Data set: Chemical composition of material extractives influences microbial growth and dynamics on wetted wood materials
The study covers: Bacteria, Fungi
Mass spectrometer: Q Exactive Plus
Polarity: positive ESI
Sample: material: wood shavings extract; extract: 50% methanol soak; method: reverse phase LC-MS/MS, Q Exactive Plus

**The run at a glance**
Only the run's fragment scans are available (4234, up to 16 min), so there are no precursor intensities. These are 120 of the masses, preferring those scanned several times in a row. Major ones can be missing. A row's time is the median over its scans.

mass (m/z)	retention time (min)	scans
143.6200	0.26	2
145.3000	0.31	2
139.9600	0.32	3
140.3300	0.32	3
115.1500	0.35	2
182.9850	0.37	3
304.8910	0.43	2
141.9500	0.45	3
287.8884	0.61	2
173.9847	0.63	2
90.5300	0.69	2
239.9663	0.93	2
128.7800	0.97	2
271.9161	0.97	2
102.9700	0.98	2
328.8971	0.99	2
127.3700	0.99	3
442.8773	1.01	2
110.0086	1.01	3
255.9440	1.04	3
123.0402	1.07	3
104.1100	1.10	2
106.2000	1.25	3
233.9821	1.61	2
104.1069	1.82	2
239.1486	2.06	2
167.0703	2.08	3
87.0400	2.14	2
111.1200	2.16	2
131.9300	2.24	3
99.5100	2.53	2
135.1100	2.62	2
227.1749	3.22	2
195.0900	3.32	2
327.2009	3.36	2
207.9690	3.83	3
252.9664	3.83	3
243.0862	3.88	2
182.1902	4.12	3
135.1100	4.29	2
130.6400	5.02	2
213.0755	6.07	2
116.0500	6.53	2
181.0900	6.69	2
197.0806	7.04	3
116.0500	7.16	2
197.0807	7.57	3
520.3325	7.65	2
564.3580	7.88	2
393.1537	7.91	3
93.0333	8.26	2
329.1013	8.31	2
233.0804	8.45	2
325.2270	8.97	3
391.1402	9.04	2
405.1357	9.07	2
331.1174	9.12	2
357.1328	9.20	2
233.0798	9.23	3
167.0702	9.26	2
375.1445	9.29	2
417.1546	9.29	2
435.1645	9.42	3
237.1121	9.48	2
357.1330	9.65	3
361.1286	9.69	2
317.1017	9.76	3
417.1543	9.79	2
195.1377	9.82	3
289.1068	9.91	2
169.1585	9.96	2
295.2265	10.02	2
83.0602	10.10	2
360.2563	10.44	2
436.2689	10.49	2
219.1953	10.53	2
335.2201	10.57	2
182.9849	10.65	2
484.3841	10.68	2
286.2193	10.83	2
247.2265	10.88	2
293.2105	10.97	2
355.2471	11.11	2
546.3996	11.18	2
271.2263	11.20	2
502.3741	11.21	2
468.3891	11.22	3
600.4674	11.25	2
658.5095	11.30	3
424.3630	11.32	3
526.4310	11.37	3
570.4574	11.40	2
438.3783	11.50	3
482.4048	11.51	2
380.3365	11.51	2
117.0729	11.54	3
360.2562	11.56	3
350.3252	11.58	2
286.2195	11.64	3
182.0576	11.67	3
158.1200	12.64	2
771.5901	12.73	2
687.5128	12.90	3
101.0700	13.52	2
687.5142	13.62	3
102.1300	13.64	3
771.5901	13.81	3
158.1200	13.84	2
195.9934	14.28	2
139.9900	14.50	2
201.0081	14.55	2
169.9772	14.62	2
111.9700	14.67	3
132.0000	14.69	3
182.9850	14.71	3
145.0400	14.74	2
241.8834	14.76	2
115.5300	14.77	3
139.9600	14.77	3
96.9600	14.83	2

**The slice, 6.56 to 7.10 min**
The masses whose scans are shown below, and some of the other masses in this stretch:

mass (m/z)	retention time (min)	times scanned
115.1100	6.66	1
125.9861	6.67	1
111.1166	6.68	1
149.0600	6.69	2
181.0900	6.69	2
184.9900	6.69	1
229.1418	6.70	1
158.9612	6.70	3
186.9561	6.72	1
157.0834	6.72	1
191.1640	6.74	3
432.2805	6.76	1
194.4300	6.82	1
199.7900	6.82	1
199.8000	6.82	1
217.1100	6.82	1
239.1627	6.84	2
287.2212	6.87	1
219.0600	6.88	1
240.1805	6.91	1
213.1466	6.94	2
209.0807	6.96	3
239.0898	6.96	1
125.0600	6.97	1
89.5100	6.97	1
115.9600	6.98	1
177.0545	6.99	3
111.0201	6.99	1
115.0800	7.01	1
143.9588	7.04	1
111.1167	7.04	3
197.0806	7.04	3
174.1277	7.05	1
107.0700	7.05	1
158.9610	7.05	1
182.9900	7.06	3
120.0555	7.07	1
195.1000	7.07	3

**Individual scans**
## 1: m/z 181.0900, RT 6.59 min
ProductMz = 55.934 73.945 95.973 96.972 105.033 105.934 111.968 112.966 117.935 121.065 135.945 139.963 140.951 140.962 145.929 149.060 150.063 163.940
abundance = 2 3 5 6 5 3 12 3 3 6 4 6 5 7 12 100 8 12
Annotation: Likely calcium adduct ion: CaC9H17O+. (p = 0.52)

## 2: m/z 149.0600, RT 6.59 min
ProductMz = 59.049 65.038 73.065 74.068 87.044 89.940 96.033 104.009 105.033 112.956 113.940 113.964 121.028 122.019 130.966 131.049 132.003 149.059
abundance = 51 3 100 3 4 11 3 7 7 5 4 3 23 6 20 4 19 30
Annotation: Peaks explained: 131.049 C9H7O+, 121.028 C7H5O2+, 105.033 C7H5O+. The ion is C9H9O2+.

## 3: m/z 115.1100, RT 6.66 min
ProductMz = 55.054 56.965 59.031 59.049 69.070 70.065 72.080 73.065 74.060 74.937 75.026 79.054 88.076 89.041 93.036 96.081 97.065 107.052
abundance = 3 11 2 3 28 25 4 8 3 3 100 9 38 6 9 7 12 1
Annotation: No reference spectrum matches. No confident formula. Small ions: 70.065 C4H8N+, 69.070 C5H9+.

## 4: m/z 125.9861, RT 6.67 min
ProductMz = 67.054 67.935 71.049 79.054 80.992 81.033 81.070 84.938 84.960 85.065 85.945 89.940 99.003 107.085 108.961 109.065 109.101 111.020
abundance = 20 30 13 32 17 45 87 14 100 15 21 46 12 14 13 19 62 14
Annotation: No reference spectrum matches. No confident formula.

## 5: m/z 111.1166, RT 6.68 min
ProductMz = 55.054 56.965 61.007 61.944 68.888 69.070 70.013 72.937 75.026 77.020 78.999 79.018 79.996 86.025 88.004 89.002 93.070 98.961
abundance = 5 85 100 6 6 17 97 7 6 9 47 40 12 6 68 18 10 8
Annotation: Best ion formula, uncertain: C8H15+. The call may need more than this one scan. Some main peaks are unassigned, so the spectrum may be mixed.

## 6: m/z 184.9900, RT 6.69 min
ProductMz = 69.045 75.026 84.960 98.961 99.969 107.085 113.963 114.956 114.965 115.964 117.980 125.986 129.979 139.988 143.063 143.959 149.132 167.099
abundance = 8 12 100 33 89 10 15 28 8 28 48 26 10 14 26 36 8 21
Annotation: Reads as inorganic or metal-containing ion. (p = 0.80)

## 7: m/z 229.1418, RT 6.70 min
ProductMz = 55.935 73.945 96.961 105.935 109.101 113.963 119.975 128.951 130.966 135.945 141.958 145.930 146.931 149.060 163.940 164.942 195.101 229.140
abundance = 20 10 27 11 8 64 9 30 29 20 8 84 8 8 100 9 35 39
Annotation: Reads as inorganic or metal-containing ion. This scan alone may not settle the call. (p = 0.78)

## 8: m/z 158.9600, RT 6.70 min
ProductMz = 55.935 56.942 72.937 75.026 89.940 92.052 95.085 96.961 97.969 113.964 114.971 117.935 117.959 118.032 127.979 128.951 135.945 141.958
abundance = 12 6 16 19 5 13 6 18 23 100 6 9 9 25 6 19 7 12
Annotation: Reads as inorganic or metal-containing ion. (p = 0.80)

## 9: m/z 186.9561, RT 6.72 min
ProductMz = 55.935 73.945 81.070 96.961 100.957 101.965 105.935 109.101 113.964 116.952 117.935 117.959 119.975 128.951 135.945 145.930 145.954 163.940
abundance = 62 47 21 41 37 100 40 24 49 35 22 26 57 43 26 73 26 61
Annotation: Reads as inorganic or metal-containing ion. (p = 0.80)

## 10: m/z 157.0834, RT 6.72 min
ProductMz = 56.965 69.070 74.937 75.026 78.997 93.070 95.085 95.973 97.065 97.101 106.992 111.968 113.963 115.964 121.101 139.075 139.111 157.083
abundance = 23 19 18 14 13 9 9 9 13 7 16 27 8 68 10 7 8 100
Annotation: Best ion formula, uncertain: C6H14NaO3+. This scan alone may not settle the call. Some main peaks are unassigned, so the spectrum may be mixed.

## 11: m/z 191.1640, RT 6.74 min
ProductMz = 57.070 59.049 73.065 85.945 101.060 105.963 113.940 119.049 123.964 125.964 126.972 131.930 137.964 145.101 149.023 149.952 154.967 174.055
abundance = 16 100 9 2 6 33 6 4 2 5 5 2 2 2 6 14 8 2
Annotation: Peaks explained: 101.060 C5H9O2+, 73.065 C4H9O+, 59.049 C3H7O+, 57.070 C4H9+. Ion C10H23O3+, likely [M+H]+ of C10H22O3; structure open. (p = 0.82). Likely class: Organooxygen compounds.
Chance of each structure for C10H22O3 [M+H]+:
- 18% 1-(1-butoxypropan-2-yloxy)propan-2-ol, CCCCOCC(C)OCC(C)O
- 5% 2-(2-butoxypropoxy)propan-1-ol, CCCCOC(C)COC(C)CO
- 77% other

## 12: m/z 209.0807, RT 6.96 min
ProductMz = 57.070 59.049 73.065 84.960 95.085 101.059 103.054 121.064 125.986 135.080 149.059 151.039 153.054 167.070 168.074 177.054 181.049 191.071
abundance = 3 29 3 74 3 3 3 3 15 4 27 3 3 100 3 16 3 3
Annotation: Fragments: 177.054 C10H9O3+, 167.070 C9H11O3+, 149.059 C9H9O2+, 59.049 C3H7O+. The ion is C11H13O4+. (p = 1.00)

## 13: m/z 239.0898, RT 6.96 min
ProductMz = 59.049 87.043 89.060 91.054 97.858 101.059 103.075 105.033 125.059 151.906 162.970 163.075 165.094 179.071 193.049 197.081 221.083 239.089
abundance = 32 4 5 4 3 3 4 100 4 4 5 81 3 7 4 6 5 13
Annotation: [M+Na]+ of C10H16O5; best candidate, uncertain: Lactone G (AA-DEG), O=C1CCCCC(=O)OCCOCCO1. This ion alone may not settle the call. (p = 0.57)

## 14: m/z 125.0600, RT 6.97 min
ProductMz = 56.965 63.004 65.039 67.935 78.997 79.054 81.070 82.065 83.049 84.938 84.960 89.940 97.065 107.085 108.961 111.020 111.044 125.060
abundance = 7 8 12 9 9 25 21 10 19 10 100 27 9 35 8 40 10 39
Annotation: Assigned ions: 81.070 C6H9+, 79.054 C6H7+. The ion is C7H9O2+.

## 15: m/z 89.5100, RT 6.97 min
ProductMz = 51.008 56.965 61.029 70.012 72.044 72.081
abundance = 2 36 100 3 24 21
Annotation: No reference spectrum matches. No confident formula.

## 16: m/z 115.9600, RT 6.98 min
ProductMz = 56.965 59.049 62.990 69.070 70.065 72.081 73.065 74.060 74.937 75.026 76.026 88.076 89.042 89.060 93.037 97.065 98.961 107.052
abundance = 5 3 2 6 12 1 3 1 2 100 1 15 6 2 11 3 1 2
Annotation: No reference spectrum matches. No confident formula.

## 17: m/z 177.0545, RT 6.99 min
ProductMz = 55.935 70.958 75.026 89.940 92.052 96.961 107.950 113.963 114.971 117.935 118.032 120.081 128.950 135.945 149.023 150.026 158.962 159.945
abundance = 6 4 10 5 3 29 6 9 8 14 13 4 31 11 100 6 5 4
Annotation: Likely Monoethyl phthalate, CCOC(=O)c1ccccc1C(=O)O or a close isomer (C10H10O4, [M+H-H2O]+). Some main peaks are unassigned, so the spectrum may be mixed.

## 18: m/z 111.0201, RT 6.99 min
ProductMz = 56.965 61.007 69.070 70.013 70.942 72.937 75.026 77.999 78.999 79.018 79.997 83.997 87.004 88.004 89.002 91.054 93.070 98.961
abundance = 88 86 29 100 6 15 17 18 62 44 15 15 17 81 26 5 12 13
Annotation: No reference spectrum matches. No confident formula.

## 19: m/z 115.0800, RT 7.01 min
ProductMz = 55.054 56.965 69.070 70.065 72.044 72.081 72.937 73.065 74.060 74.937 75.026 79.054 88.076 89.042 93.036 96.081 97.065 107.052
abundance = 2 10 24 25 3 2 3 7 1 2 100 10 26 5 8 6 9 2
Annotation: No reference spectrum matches. No confident formula.

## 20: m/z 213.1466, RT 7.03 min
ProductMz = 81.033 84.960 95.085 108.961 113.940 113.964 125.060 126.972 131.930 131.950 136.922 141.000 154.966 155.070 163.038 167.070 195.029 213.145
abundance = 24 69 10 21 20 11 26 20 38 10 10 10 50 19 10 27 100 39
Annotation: Best ion formula, uncertain: C10H22NaO3+. This ion alone may not settle the call. Some main peaks are unassigned, so the spectrum may be mixed.

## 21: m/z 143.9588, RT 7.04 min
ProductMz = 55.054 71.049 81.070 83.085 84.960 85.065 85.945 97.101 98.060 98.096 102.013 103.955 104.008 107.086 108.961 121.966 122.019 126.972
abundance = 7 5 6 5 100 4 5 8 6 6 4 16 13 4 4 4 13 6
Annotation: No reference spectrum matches. No confident formula.

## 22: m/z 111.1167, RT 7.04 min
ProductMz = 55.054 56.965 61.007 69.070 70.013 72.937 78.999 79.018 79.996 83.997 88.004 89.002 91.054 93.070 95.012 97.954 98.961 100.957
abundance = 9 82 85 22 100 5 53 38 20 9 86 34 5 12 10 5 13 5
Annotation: Best ion formula, uncertain: C8H15+. The call may need more than this one scan. Some main peaks are unassigned, so the spectrum may be mixed.

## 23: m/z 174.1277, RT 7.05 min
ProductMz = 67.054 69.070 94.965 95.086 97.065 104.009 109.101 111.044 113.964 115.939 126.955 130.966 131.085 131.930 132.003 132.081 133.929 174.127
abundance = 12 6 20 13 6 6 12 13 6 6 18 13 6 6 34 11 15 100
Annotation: Best ion formula, uncertain: C12H16N+. This scan alone may not settle the call.

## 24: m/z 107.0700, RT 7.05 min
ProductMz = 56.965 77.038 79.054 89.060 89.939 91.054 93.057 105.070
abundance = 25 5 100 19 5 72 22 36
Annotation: The ion is C4H11O3+. Some main peaks are unassigned, so the spectrum may be mixed.

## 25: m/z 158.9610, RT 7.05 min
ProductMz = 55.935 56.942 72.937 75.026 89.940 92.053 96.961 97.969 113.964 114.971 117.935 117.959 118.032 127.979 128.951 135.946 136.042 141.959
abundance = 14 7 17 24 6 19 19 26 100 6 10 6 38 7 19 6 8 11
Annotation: Reads as inorganic or metal-containing ion. (p = 0.80)

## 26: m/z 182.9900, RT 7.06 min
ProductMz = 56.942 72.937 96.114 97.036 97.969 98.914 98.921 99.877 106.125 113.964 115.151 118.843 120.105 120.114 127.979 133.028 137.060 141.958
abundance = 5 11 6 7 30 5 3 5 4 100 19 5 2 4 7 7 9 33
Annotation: Reads as inorganic or metal-containing ion. This scan alone may not settle the call. (p = 0.74)

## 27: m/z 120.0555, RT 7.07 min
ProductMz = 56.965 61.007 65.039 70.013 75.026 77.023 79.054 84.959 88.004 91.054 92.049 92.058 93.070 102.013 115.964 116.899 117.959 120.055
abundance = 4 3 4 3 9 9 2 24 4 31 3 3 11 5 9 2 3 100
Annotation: Best ion formula, uncertain: C6H6N3+. The call may need more than this one scan.

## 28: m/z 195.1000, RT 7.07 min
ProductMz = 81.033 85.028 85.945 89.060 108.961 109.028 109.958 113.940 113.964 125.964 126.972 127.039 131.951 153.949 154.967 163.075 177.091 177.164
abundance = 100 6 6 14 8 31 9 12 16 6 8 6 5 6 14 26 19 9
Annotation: Fragments: 177.091 C11H13O2+, 163.075 C10H11O2+, 127.039 C6H7O3+, 109.028 C6H5O2+, 85.028 C4H5O2+, 81.033 C5H5O+. Ion C11H15O3+, likely [M+H]+ of C11H14O3; structure open. (p = 0.81)

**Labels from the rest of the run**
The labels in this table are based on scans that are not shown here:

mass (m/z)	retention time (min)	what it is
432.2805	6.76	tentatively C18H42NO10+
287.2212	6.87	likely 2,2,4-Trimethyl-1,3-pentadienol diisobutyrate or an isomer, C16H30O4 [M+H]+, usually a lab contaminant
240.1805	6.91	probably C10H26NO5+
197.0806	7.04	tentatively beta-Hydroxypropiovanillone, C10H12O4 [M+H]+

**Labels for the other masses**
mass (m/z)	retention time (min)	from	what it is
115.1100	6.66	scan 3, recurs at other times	not assigned (perhaps background, or a peak's tail)
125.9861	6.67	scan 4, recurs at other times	not assigned (perhaps background, or a peak's tail)
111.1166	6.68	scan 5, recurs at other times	tentatively C8H15+ (the spectrum may be mixed) (perhaps background, or a peak's tail)
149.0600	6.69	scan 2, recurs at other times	probably C9H9O2+ (perhaps background, or a peak's tail)
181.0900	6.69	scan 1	probably a calcium adduct ion
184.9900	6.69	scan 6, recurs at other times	probably an inorganic or metal-containing ion (perhaps background, or a peak's tail)
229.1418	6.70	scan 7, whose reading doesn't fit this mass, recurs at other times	not assigned (perhaps background, or a peak's tail)
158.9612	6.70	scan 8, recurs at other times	probably an inorganic or metal-containing ion (perhaps background, or a peak's tail)
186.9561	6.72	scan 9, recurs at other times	probably an inorganic or metal-containing ion (perhaps background, or a peak's tail)
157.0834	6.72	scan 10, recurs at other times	tentatively C6H14NaO3+ (the spectrum may be mixed) (perhaps background, or a peak's tail)
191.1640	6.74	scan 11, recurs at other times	probably C10H22O3 [M+H]+ (perhaps background, or a peak's tail)
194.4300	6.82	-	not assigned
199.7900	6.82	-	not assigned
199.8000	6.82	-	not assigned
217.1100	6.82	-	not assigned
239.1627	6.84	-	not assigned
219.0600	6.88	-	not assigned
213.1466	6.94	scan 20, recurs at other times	tentatively C10H22NaO3+ (the spectrum may be mixed) (perhaps background, or a peak's tail)
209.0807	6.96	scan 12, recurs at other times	C11H13O4+ (perhaps background, or a peak's tail)
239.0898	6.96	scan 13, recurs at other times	tentatively Lactone G (AA-DEG), C10H16O5 [M+Na]+, usually a lab contaminant (perhaps background, or a peak's tail)
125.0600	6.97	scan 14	probably C7H9O2+
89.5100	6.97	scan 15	not assigned
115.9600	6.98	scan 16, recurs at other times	not assigned (perhaps background, or a peak's tail)
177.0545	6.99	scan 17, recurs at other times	likely Monoethyl phthalate or an isomer, C10H10O4 [M+H-H2O]+ (the spectrum may be mixed), usually a lab contaminant (perhaps background, or a peak's tail)
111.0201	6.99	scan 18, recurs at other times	not assigned (perhaps background, or a peak's tail)
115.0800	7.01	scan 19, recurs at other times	not assigned (perhaps background, or a peak's tail)
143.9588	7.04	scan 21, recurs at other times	not assigned (perhaps background, or a peak's tail)
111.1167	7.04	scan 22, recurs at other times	tentatively C8H15+ (the spectrum may be mixed) (perhaps background, or a peak's tail)
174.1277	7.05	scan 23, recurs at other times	tentatively C12H16N+ (perhaps background, or a peak's tail)
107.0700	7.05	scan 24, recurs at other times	probably C4H11O3+ (the spectrum may be mixed) (perhaps background, or a peak's tail)
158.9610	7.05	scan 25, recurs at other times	probably an inorganic or metal-containing ion (perhaps background, or a peak's tail)
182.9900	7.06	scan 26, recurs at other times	probably an inorganic or metal-containing ion (perhaps background, or a peak's tail)
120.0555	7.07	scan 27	tentatively C6H6N3+
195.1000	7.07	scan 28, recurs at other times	probably C11H14O3 [M+H]+ (perhaps background, or a peak's tail)